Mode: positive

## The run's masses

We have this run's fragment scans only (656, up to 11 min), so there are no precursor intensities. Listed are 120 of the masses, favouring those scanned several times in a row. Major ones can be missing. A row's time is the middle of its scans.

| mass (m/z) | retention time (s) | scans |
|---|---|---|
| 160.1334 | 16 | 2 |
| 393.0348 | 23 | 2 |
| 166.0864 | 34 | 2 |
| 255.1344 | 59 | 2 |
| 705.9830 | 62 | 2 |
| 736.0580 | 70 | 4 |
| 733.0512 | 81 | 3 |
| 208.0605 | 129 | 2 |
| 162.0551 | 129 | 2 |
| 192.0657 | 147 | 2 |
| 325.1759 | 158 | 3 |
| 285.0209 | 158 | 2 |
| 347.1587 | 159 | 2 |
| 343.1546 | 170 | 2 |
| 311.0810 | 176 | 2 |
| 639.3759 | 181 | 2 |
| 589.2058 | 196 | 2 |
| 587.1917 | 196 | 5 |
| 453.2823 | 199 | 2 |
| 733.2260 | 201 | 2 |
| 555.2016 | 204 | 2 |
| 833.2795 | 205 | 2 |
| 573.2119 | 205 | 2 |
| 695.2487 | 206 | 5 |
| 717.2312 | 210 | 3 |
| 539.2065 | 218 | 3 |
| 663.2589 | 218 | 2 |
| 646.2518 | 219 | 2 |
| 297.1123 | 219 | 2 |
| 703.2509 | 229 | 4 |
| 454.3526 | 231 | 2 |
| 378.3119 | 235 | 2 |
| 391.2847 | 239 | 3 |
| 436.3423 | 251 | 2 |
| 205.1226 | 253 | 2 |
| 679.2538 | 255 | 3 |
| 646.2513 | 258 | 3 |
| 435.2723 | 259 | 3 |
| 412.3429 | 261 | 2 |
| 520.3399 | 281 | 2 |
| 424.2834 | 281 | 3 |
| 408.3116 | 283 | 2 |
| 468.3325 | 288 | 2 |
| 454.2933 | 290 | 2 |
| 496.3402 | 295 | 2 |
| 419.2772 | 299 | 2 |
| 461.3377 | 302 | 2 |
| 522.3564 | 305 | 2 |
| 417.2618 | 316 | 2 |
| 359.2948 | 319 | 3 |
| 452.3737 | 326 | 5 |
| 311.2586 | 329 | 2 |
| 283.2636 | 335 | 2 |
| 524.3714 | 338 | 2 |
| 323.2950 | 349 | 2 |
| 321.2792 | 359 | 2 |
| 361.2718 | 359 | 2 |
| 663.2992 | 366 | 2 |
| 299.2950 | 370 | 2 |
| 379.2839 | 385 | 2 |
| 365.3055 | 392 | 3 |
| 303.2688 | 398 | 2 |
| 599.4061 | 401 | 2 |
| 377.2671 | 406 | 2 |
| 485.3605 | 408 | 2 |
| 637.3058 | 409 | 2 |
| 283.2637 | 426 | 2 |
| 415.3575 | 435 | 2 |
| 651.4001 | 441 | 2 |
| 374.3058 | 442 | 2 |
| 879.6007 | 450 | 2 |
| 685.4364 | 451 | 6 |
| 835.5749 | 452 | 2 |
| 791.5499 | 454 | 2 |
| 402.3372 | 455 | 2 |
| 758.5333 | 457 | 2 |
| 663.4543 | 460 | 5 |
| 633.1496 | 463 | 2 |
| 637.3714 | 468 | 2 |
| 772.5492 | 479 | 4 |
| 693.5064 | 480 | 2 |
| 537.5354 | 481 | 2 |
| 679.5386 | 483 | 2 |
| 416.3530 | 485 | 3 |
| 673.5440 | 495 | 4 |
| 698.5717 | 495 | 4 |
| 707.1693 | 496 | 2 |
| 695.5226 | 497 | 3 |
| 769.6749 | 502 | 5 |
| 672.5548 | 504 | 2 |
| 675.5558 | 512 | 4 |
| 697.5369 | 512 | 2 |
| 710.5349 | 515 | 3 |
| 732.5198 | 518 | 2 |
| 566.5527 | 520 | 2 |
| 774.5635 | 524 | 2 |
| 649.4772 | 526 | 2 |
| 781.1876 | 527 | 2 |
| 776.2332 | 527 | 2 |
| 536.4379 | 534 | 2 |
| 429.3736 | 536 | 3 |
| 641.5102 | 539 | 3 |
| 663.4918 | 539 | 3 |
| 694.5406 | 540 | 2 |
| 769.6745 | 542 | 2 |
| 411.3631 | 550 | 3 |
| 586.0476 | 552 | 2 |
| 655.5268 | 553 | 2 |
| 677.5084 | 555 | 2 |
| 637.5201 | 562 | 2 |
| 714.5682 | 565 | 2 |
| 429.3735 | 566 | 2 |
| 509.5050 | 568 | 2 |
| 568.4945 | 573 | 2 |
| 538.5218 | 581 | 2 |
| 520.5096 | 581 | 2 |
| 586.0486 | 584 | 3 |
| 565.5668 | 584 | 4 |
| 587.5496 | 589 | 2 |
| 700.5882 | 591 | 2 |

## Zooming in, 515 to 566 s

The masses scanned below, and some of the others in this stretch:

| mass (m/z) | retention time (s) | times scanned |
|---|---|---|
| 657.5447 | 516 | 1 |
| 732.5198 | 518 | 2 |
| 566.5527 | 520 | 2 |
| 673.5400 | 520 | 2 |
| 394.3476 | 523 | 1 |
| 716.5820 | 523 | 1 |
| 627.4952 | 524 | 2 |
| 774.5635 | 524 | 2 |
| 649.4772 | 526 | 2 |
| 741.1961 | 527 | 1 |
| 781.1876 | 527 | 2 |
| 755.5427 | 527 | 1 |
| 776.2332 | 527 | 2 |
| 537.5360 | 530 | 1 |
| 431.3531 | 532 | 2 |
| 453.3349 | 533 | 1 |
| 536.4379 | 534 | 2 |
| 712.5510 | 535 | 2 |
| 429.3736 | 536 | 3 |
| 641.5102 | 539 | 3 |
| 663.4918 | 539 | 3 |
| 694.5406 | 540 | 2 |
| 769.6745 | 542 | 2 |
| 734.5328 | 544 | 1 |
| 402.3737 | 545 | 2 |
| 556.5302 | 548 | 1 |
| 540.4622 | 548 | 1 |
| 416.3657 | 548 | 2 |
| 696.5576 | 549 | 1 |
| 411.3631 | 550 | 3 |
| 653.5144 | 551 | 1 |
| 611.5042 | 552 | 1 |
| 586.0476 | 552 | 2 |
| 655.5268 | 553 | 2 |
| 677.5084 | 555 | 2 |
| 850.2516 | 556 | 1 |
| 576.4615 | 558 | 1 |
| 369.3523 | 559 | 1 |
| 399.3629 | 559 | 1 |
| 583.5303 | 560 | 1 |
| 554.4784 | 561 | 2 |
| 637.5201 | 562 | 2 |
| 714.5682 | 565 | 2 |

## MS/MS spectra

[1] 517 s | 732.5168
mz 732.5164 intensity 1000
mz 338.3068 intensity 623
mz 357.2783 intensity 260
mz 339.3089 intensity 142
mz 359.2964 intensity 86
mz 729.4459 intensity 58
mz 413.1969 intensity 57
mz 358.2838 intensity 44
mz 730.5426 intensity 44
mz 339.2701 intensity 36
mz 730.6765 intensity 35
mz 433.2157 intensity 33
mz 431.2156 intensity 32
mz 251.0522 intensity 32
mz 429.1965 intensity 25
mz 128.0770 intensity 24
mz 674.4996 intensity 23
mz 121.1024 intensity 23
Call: Tentatively the lipid PS 33:0 (C39H76NO10P, [M+H-H2O]+). This scan alone may not settle the call.
Peak formulas, by exact mass:
- 732.5164 = precursor
- 357.2783 = C24H37O2+
- 338.3068 = C21H40NO2+
- 251.0522 = C5H16O9P+

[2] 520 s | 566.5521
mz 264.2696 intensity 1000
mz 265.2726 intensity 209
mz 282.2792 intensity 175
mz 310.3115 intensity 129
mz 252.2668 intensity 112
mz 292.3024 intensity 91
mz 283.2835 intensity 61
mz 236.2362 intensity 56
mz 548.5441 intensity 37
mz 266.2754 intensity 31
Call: The fragments point to ceramide: Cer 18:1;O2/18:0, C36H71NO3, [M+H]+.
Peak formulas, by exact mass:
- 310.3115 = C20H40NO+
- 282.2792 = C18H36NO+
- 264.2696 = C18H34N+

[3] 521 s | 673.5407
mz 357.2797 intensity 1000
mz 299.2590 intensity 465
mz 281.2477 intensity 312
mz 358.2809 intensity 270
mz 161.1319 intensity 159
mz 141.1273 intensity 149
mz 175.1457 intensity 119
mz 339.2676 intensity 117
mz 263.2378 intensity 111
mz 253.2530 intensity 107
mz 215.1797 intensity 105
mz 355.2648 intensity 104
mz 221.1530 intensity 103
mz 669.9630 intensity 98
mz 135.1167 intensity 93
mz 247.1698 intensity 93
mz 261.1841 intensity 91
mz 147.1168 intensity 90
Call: [M+H]+ of C42H72O6; a weak lead is CCCCCCCCC=CCCCCCCCC(=O)OC1CCC2(C)C(C1)CC(O)C1C2CC(O)C2(C)C(C(C)CCC(=O)O)CCC12 or something close to it.
Peak formulas, by exact mass:
- 357.2797 = C24H37O2+
- 355.2648 = C24H35O2+
- 339.2676 = C24H35O+
- 299.2590 = C18H35O3+
- 281.2477 = C18H33O2+
- 263.2378 = C18H31O+
- 253.2530 = C17H33O+
- 247.1698 = C16H23O2+
- 221.1530 = C14H21O2+
- 215.1797 = C16H23+
- 161.1319 = C12H17+
- 147.1168 = C11H15+
- 141.1273 = C9H17O+
- 135.1167 = C10H15+

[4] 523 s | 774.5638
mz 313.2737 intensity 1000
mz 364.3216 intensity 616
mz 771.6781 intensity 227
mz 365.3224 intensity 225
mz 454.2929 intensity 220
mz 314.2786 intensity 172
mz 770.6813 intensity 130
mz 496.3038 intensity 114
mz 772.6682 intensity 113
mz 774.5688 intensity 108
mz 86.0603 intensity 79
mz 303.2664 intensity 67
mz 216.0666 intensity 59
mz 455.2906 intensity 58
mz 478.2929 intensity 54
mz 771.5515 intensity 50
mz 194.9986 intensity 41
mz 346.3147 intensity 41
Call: Tentatively the lipid PS O-36:2 (C42H80NO9P, [M+H]+).
Peak formulas, by exact mass:
- 774.5688 = precursor
- 496.3038 = C23H47NO8P+
- 478.2929 = C23H45NO7P+
- 454.2929 = C21H45NO7P+
- 364.3216 = C23H42NO2+
- 313.2737 = C19H37O3+
- 216.0666 = C12H10NO3+
- 86.0603 = C4H8NO+

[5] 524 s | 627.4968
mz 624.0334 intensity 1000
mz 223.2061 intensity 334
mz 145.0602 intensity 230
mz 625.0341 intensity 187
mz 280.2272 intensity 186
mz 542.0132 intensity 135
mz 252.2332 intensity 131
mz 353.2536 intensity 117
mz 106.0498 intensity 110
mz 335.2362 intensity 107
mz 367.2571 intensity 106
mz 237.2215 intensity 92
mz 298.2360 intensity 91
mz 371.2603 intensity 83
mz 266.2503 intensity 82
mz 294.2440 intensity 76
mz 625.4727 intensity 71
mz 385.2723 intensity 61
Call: Best ion formula, uncertain: C35H67N2O7+. This scan alone may not settle the call. Much of the strong signal is not assigned to this ion.

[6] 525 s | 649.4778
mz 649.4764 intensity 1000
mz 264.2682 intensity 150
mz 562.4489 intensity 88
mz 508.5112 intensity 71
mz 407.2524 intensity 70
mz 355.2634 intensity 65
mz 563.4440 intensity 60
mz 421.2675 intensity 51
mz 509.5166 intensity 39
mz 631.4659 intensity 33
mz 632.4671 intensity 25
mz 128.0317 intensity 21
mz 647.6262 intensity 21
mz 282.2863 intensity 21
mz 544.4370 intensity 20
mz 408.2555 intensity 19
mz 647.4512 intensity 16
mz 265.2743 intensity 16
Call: [M+Na]+ of C35H66N2O7; a weak lead is CCCCCCCCCCCC(CCCCCCCC(=O)NCC(=O)NC(CO)C(=O)O)OC(=O)CCCCCCCCC or something close to it. Likely class: Carboxylic acids and derivatives. This ion alone may not settle the call.
Peak formulas, by exact mass:
- 649.4764 = precursor
- 631.4659 = C35H64N2NaO6+ loss of H2O
- 563.4440 = C33H59N2O5+
- 562.4489 = C34H60NO5+
- 544.4370 = C34H58NO4+
- 508.5112 = C33H66NO2+ loss of C2NNaO5
- 421.2675 = C21H38N2NaO5+
- 407.2524 = C20H36N2NaO5+
- 355.2634 = C24H35O2+
- 264.2682 = C18H34N+
- 128.0317 = C3H7NNaO3+

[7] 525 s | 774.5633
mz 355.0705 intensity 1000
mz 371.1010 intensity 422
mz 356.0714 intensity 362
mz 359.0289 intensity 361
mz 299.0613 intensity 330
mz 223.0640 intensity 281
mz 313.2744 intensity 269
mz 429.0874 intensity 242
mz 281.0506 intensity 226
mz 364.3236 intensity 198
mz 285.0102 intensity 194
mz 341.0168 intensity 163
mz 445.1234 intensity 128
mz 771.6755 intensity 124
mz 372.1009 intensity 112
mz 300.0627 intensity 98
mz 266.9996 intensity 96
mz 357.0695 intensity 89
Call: No confident formula. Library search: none.

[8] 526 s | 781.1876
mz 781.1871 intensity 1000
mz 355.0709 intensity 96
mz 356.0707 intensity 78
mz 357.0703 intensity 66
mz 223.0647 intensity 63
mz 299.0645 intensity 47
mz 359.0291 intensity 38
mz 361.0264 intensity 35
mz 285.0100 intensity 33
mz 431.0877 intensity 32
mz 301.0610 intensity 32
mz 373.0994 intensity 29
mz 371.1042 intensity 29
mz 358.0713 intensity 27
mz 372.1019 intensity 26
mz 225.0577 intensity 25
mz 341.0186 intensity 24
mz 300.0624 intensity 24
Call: No confident formula. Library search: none.

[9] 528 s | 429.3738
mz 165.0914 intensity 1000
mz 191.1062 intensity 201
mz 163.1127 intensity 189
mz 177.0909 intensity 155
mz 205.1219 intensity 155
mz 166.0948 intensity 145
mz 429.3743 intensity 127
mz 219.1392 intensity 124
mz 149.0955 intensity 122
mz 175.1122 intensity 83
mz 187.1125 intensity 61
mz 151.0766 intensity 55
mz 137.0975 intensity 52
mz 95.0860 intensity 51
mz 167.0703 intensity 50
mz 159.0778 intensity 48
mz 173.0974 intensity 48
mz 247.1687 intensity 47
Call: C29H49O2+; most likely C29H48O2 as [M+H]+. No structure assigned. Likely class: Prenol lipids.
Peak formulas, by exact mass:
- 429.3743 = precursor
- 247.1687 = C16H23O2+ loss of C13H26
- 219.1392 = C14H19O2+
- 205.1219 = C13H17O2+
- 191.1062 = C12H15O2+
- 187.1125 = C13H15O+
- 177.0909 = C11H13O2+
- 175.1122 = C12H15O+
- 165.0914 = C10H13O2+
- 163.1127 = C11H15O+
- 149.0955 = C10H13O+
- 95.0860 = C7H11+

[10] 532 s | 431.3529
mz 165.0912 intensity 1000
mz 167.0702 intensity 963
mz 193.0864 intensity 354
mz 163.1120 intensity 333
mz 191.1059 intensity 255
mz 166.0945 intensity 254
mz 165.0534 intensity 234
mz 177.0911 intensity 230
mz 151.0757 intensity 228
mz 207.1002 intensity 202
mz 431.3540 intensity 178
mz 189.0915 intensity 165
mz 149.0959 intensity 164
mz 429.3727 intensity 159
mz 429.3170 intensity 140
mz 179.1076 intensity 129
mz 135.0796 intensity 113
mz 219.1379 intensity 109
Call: Best ion formula, uncertain: C28H47O3+. This scan alone may not settle the call.
Structure candidates for C28H46O3 [M+H]+, most likely first:
- 7% CC1=C(C)C2=C(CCC(C)(CCCC(C)CCCC(C)CCCC(C)C)O2)C(=O)C1=O
- 4% CC(=CCC1=C(O)C(C)=C(C)C(=O)C1=O)CCCC(C)CCCC(C)CCCC(C)C
- 3% Cc1c(O)cc2c(c1C)OC(C)(CCCC(C)CCCC(C)CCCC(C)C)CC2=O
- 86% none of these
Peak formulas, by exact mass:
- 431.3540 = precursor
- 219.1379 = C14H19O2+
- 193.0864 = C11H13O3+
- 191.1059 = C12H15O2+
- 189.0915 = C12H13O2+
- 179.1076 = C11H15O2+
- 177.0911 = C11H13O2+
- 167.0702 = C9H11O3+
- 165.0912 = C10H13O2+
- 163.1120 = C11H15O+
- 151.0757 = C9H11O2+
- 149.0959 = C10H13O+

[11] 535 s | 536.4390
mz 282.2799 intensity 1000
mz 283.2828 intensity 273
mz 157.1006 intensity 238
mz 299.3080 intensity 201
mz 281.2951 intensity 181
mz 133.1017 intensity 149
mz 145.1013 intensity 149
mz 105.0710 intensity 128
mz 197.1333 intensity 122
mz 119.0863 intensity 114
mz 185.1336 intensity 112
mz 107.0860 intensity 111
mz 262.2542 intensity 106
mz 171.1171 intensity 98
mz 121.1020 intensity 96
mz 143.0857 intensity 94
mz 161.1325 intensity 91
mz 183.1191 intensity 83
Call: By mass alone: 171.1171 C13H15+, 161.1325 C12H17+, 145.1013 C11H13+, 143.0857 C11H11+, 133.1017 C10H13+, 107.0860 C8H11+. No confident formula. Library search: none.

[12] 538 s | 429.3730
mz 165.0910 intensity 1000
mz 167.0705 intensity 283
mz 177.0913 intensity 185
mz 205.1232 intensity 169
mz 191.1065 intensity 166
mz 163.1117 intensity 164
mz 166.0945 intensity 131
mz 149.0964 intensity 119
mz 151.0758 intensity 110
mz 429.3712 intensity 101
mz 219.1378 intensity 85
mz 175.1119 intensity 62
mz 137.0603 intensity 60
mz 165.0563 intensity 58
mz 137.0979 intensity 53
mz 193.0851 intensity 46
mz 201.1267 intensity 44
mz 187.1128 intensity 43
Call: Best ion formula, uncertain: C29H49O2+.
Peak formulas, by exact mass:
- 429.3712 = precursor
- 219.1378 = C14H19O2+
- 205.1232 = C13H17O2+
- 201.1267 = C14H17O+
- 191.1065 = C12H15O2+
- 187.1128 = C13H15O+
- 177.0913 = C11H13O2+
- 175.1119 = C12H15O+
- 165.0910 = C10H13O2+
- 163.1117 = C11H15O+
- 151.0758 = C9H11O2+
- 149.0964 = C10H13O+
- 137.0603 = C8H9O2+

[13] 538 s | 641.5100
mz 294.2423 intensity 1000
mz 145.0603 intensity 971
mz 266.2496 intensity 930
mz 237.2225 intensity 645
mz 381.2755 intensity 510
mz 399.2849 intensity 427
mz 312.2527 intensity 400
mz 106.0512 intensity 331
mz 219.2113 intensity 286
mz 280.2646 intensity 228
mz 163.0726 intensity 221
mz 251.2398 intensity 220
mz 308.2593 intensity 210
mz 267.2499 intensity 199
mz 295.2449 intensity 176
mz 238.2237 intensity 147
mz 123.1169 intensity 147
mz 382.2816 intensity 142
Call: C36H69N2O7+; most likely C36H68N2O7 as [M+H]+. No structure assigned. Likely class: Carboxylic acids and derivatives.
Structure candidates for C36H68N2O7 [M+H]+, most likely first:
- 21% Topostin D (D640), CCCCCCCCCCCCCC(CC(=O)NCC(=O)NC(CO)C(=O)O)OC(=O)CCCCCCCCCCCC(C)C
- 20% CC(C)CCCCCCCCCCCC(=O)OC(CCCCCCCCCCC(C)C)CC(=O)NCC(=O)NC(CO)C(=O)O
- 13% NAGlySer 15:0/16:0, CCCCCCCCCCCCCCC(=O)OC(CCCCCCCC)CCCCCCC(=O)NCC(=O)NC(CO)C(=O)O
- 46% none of these
Peak formulas, by exact mass:
- 399.2849 = C21H39N2O5+
- 381.2755 = C21H37N2O4+
- 312.2527 = C18H34NO3+
- 308.2593 = C19H34NO2+
- 294.2423 = C18H32NO2+
- 280.2646 = C18H34NO+
- 237.2225 = C16H29O+
- 219.2113 = C16H27+
- 163.0726 = C5H11N2O4+
- 145.0603 = C5H9N2O3+
- 123.1169 = C9H15+

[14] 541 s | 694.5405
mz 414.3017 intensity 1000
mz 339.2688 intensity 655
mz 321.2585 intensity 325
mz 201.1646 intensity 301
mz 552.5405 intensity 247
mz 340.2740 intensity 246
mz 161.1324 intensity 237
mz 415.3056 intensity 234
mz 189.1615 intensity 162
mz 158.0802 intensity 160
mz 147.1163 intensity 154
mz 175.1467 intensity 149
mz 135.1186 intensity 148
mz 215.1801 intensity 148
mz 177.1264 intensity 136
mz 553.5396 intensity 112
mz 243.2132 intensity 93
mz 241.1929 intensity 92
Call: [M+H-H2O]+ of C44H73NO6; a weak lead is CCCCCC=CCC=CCCCCCCCC(=O)OC1CCC2(C)C(CCC3C2CC(O)C2(C)C(C(C)CCC(=O)NCC(=O)O)CCC32)C1 or something close to it.
Peak formulas, by exact mass:
- 414.3017 = C26H40NO3+
- 339.2688 = C24H35O+
- 321.2585 = C24H33+
- 215.1801 = C16H23+
- 201.1646 = C15H21+
- 161.1324 = C12H17+
- 147.1163 = C11H15+

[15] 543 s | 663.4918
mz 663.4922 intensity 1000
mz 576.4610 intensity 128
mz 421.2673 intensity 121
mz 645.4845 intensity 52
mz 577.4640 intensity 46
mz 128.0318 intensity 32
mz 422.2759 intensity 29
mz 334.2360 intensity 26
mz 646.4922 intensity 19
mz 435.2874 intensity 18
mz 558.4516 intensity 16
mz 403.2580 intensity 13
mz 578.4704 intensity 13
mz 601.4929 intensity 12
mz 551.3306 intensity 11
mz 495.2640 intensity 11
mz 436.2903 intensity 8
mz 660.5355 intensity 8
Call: Elutes with scan 13, and the two masses fit one molecule, C36H68N2O7, as [M+H]+ there and [M+Na]+ here. [M+Na]+ of C36H68N2O7; a weak lead is Topostin D (D640), CCCCCCCCCCCCCC(CC(=O)NCC(=O)NC(CO)C(=O)O)OC(=O)CCCCCCCCCCCC(C)C or something close to it. Likely class: Carboxylic acids and derivatives.
Peak formulas, by exact mass:
- 663.4922 = precursor
- 646.4922 = C36H67N2NaO6+•
- 645.4845 = C36H66N2NaO6+ loss of H2O
- 601.4929 = C35H66N2NaO4+ loss of CH2O3
- 576.4610 = C33H63NNaO5+ loss of C3H5NO2
- 421.2673 = C21H38N2NaO5+
- 403.2580 = C21H36N2NaO4+
- 334.2360 = C18H33NNaO3+
- 128.0318 = C3H7NNaO3+

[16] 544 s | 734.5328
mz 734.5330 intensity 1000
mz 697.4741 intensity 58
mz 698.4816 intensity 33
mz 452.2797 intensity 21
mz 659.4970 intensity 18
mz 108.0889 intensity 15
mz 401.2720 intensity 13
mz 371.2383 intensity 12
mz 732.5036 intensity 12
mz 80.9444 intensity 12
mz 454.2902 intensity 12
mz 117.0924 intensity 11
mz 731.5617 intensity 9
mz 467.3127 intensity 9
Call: Best ion formula, uncertain: C44H73NNaO6+. This scan alone may not settle the call.

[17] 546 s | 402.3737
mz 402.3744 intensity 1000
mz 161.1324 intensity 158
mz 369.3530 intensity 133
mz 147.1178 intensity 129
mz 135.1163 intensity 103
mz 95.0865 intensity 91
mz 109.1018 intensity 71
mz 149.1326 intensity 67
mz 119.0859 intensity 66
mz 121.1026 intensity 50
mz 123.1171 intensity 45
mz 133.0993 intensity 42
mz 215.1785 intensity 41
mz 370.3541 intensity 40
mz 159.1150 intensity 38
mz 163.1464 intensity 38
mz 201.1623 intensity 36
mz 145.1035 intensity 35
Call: C27H48NO+; most likely C27H47NO as [M+H]+. No structure assigned. Likely class: Steroids and steroid derivatives.
Structure candidates for C27H47NO [M+H]+, most likely first:
- 28% CC(C)CCCC(C)C1CCC2C3CC=C4CC(NO)CCC4(C)C3CCC12C
- 6% CNC(C)CCCC(C)C1CCC2C3CC=C4CC(O)CCC4(C)C3CCC12C
- 5% CC(C)CCCC(C)C1CCC2C3CC=C4CC(ON)CCC4(C)C3CCC12C
- 4% CC(C)CCCC(C)C1CCC2C3CC(=NO)C4CCCCC4(C)C3CCC12C
- 57% none of these
Peak formulas, by exact mass:
- 402.3744 = precursor
- 161.1324 = C12H17+
- 149.1326 = C11H17+
- 147.1178 = C11H15+
- 135.1163 = C10H15+
- 123.1171 = C9H15+
- 119.0859 = C9H11+
- 109.1018 = C8H13+
- 95.0865 = C7H11+

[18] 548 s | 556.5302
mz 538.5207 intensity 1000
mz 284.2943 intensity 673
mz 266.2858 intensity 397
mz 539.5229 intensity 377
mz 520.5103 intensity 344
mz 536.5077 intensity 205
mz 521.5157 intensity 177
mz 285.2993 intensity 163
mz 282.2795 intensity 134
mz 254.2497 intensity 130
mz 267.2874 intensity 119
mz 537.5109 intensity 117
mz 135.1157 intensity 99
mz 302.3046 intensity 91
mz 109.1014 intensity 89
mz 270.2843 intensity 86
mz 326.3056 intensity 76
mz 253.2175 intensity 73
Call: Probably Cer 34:0;O3, C34H69NO4, as [M+H]+.
Peak formulas, by exact mass:
- 538.5207 = C34H68NO3+ loss of H2O
- 520.5103 = C34H66NO2+ loss of 2 H2O
- 326.3056 = C20H40NO2+
- 284.2943 = C18H38NO+
- 282.2795 = C18H36NO+
- 253.2175 = C16H29O2+
- 109.1014 = C8H13+

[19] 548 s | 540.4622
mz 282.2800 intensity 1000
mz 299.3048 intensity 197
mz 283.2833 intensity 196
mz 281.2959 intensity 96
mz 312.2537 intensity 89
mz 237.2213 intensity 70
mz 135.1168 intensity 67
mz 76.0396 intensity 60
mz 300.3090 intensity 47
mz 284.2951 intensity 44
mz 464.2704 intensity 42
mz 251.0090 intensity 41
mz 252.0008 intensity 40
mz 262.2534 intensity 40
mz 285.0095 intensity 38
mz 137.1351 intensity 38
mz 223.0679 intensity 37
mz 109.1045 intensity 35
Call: Best ion formula, uncertain: C32H62NO5+.
Peak formulas, by exact mass:
- 312.2537 = C18H34NO3+
- 284.2951 = C18H38NO+
- 282.2800 = C18H36NO+
- 237.2213 = C16H29O+
- 135.1168 = C10H15+
- 76.0396 = C2H6NO2+

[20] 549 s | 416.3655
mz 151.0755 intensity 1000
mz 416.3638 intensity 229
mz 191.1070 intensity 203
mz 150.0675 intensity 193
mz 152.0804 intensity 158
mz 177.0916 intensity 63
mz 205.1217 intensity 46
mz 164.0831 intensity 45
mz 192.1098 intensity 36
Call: Tentative formulas, best first: C24H51NO2P+ 0.14. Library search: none.

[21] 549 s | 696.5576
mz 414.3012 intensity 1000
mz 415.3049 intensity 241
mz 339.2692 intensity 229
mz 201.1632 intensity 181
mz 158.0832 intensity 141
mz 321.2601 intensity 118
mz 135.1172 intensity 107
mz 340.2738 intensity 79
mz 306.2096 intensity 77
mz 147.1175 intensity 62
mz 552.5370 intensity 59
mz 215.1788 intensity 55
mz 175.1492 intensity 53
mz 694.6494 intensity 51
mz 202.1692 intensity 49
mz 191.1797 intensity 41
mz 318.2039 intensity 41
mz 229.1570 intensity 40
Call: Best ion formula, uncertain: C44H74NO5+.
Peak formulas, by exact mass:
- 414.3012 = C26H40NO3+
- 339.2692 = C24H35O+
- 215.1788 = C16H23+
- 201.1632 = C15H21+
- 191.1797 = C14H23+
- 175.1492 = C13H19+
- 147.1175 = C11H15+
- 135.1172 = C10H15+

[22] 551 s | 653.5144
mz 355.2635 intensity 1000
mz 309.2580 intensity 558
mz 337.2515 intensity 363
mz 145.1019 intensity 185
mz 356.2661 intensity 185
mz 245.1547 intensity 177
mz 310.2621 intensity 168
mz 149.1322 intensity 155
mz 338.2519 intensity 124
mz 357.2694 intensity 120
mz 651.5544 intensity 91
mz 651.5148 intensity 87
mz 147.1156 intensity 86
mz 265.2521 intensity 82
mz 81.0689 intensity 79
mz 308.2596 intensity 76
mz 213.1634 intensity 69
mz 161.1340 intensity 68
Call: C42H69O5+; most likely C42H68O5 as [M+H]+. No structure assigned. Likely class: Steroids and steroid derivatives.
Structure candidates for C42H68O5 [M+H]+, most likely first:
- 21% CCCCCC=CCC=CCCCCCCCC(=O)OC1CCC2(C)C(CCC3C2CC(=O)C2(C)C(C(C)CCC(=O)O)CCC32)C1 (in silico)
- 79% none of these
Peak formulas, by exact mass:
- 355.2635 = C24H35O2+
- 309.2580 = C23H33+
- 265.2521 = C18H33O+
- 245.1547 = C16H21O2+
- 213.1634 = C16H21+
- 149.1322 = C11H17+
- 145.1019 = C11H13+

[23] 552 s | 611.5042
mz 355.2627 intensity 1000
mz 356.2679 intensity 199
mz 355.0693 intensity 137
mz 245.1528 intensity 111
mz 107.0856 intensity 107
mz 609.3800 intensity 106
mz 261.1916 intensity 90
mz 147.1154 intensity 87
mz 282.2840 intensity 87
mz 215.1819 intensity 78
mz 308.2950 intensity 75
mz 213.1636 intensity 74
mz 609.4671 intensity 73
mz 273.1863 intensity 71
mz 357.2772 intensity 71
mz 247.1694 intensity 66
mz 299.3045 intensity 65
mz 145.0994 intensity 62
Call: Ion formula C40H67O4+; adduct and structure open. Likely class: Steroids and steroid derivatives.
Peak formulas, by exact mass:
- 355.2627 = C24H35O2+
- 273.1863 = C18H25O2+
- 247.1694 = C16H23O2+
- 213.1636 = C16H21+
- 107.0856 = C8H11+

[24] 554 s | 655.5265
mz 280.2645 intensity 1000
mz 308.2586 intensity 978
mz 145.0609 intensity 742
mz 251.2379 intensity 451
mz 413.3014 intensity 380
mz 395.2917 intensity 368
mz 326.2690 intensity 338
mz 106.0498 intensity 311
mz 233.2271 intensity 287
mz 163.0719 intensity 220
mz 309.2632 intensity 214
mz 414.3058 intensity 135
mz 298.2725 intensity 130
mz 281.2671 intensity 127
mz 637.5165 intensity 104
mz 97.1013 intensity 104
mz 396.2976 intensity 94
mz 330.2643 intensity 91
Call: C37H71N2O7+; most likely C37H70N2O7 as [M+H]+. No structure assigned. Likely class: Carboxylic acids and derivatives.
Structure candidates for C37H70N2O7 [M+H]+, most likely first:
- 49% CC(C)CCCCCCCCCCCC(=O)OC(CCCCCCCCCCCC(C)C)CC(=O)NCC(=O)NC(CO)C(=O)O
- 5% NAGlySer 15:0/17:0, CCCCCCCCCCCCCCC(=O)OC(CCCCCCCC)CCCCCCCC(=O)NCC(=O)NC(CO)C(=O)O
- 46% none of these
Peak formulas, by exact mass:
- 637.5165 = C37H69N2O6+ loss of H2O
- 413.3014 = C22H41N2O5+
- 395.2917 = C22H39N2O4+
- 330.2643 = C18H36NO4+
- 326.2690 = C19H36NO3+
- 308.2586 = C19H34NO2+
- 280.2645 = C18H34NO+
- 251.2379 = C17H31O+
- 233.2271 = C17H29+
- 163.0719 = C5H11N2O4+
- 145.0609 = C5H9N2O3+
- 106.0498 = C3H8NO3+
- 97.1013 = C7H13+

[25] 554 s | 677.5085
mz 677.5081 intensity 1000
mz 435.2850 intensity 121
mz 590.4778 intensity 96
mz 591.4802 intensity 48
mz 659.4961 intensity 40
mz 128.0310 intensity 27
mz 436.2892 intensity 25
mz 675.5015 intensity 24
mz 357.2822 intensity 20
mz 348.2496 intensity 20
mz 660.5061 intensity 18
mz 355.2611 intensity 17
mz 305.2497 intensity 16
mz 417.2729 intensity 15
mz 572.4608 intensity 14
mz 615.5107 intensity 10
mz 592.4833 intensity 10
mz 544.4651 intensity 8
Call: Elutes with scan 24, and the two masses fit one molecule, C37H70N2O7, as [M+H]+ there and [M+Na]+ here. That would make the ion C37H70N2NaO7+.
Structure candidates for C37H70N2O7 [M+Na]+, most likely first:
- 48% CC(C)CCCCCCCCCCCC(=O)OC(CCCCCCCCCCCC(C)C)CC(=O)NCC(=O)NC(CO)C(=O)O
- 7% NAGlySer 15:0/17:0, CCCCCCCCCCCCCCC(=O)OC(CCCCCCCC)CCCCCCCC(=O)NCC(=O)NC(CO)C(=O)O
- 5% CCCC(C)CCCCCCCCCC(CC(=O)NCC(=O)NC(CO)C(=O)O)OC(=O)CCCCCCCCCCCC(C)C
- 40% none of these
Peak formulas, by exact mass:
- 660.5061 = C37H69N2NaO6+•
- 659.4961 = C37H68N2NaO6+ loss of H2O
- 435.2850 = C22H40N2NaO5+
- 417.2729 = C22H38N2NaO4+
- 355.2611 = C22H36NaO2+

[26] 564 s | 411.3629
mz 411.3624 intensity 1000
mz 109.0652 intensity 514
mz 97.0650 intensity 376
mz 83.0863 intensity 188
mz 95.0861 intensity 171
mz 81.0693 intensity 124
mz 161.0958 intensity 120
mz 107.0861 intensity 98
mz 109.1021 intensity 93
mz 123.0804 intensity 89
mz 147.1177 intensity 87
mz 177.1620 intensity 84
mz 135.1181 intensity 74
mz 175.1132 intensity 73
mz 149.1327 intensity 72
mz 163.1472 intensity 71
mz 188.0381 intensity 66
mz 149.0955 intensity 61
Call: C29H47O+; most likely C29H46O as [M+H]+. No structure assigned. Likely class: Steroids and steroid derivatives.
Structure candidates for C29H46O [M+H]+, most likely first:
- 21% Stigmasta-4,22-dien-3-one, CCC(C=CC(C)C1CCC2C3CCC4=CC(=O)CCC4(C)C3CCC12C)C(C)C
- 3% C=C(CCC(C)C1CCC2C3CCC4=CC(=O)CCC4(C)C3CCC12C)C(C)CC
- 76% none of these
Peak formulas, by exact mass:
- 411.3624 = precursor
- 161.0958 = C11H13O+
- 149.1327 = C11H17+
- 149.0955 = C10H13O+
- 147.1177 = C11H15+
- 123.0804 = C8H11O+
- 109.1021 = C8H13+
- 109.0652 = C7H9O+
- 107.0861 = C8H11+
- 97.0650 = C6H9O+
- 95.0861 = C7H11+
- 83.0863 = C6H11+
- 81.0693 = C6H9+

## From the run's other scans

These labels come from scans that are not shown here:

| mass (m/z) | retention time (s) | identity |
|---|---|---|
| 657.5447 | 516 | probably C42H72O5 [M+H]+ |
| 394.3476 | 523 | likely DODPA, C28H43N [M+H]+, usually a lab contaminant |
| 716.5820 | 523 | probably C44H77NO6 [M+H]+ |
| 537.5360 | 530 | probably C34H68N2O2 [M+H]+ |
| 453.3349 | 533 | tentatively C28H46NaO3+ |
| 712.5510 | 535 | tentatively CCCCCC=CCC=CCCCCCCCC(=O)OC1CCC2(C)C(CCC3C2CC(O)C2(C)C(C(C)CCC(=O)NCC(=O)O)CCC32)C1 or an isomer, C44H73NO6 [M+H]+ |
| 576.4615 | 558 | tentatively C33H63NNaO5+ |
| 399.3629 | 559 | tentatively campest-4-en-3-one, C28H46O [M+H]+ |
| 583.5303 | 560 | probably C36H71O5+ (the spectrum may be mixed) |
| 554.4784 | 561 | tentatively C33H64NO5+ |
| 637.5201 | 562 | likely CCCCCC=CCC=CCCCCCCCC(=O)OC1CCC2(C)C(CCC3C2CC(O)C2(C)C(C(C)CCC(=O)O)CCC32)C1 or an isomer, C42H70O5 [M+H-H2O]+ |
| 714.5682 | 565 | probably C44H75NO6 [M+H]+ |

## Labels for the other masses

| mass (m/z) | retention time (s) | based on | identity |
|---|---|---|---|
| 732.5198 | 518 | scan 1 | tentatively PS 33:0, C39H76NO10P [M+H-H2O]+ |
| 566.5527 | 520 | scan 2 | Cer 18:1;O2/18:0, C36H71NO3 [M+H]+ |
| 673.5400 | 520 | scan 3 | tentatively CCCCCCCCC=CCCCCCCCC(=O)OC1CCC2(C)C(C1)CC(O)C1C2CC(O)C2(C)C(C(C)CCC(=O)O)CCC12 or an isomer, C42H72O6 [M+H]+ |
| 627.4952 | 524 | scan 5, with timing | probably [M+H]+ of the molecule that gives 649.4772 (C35H66N2O7) |
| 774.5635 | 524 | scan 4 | tentatively PS O-36:2, C42H80NO9P [M+H]+ |
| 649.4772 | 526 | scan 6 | tentatively CCCCCCCCCCCC(CCCCCCCC(=O)NCC(=O)NC(CO)C(=O)O)OC(=O)CCCCCCCCC or an isomer, C35H66N2O7 [M+Na]+ |
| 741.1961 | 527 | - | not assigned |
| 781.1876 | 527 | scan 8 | not assigned |
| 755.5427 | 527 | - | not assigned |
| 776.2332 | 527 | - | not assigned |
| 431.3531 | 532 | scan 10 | tentatively C28H47O3+ |
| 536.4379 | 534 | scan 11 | not assigned |
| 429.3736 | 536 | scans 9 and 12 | probably C29H48O2 [M+H]+ |
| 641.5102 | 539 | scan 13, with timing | probably [M+H]+ of the molecule that gives 663.4918 (tentatively Topostin D (D640) or an isomer) |
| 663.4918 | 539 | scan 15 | tentatively Topostin D (D640) or an isomer, C36H68N2O7 [M+Na]+ |
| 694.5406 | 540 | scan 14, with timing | probably [M+H-H2O]+ of the molecule that gives 712.5510 (C44H73NO6) |
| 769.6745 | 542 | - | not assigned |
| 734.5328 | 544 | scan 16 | tentatively C44H73NNaO6+ |
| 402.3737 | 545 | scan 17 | probably C27H47NO [M+H]+ |
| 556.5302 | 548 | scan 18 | likely Cer 34:0;O3, C34H69NO4 [M+H]+ |
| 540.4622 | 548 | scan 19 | tentatively C32H62NO5+ |
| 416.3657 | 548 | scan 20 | not assigned |
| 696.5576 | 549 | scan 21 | tentatively C44H74NO5+ |
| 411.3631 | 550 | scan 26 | probably C29H46O [M+H]+ |
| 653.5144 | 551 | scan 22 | probably C42H68O5 [M+H]+ |
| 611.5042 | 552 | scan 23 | C40H67O4+ |
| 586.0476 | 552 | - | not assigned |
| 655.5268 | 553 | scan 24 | probably C37H70N2O7 [M+H]+ |
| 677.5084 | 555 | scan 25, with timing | probably [M+Na]+ of the molecule that gives 655.5268 (C37H70N2O7) |
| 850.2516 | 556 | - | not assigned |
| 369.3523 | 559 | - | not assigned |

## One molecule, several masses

- At 526 s, 2 masses probably come from one molecule, tentatively CCCCCCCCCCCC(CCCCCCCC(=O)NCC(=O)NC(CO)C(=O)O)OC(=O)CCCCCCCCC or an isomer (C35H66N2O7): 649.4772 [M+Na]+ and 627.4952 [M+H]+.
- At 535 s, 2 masses probably come from one molecule, tentatively CCCCCC=CCC=CCCCCCCCC(=O)OC1CCC2(C)C(CCC3C2CC(O)C2(C)C(C(C)CCC(=O)NCC(=O)O)CCC32)C1 or an isomer (C44H73NO6): 712.5510 [M+H]+ and 694.5406 [M+H-H2O]+.
- At 539 s, 2 masses probably come from one molecule, tentatively Topostin D (D640) or an isomer (C36H68N2O7): 663.4918 [M+Na]+ and 641.5102 [M+H]+.
- At 553 s, 2 masses probably come from one molecule, C37H70N2O7: 655.5268 [M+H]+ and 677.5084 [M+Na]+.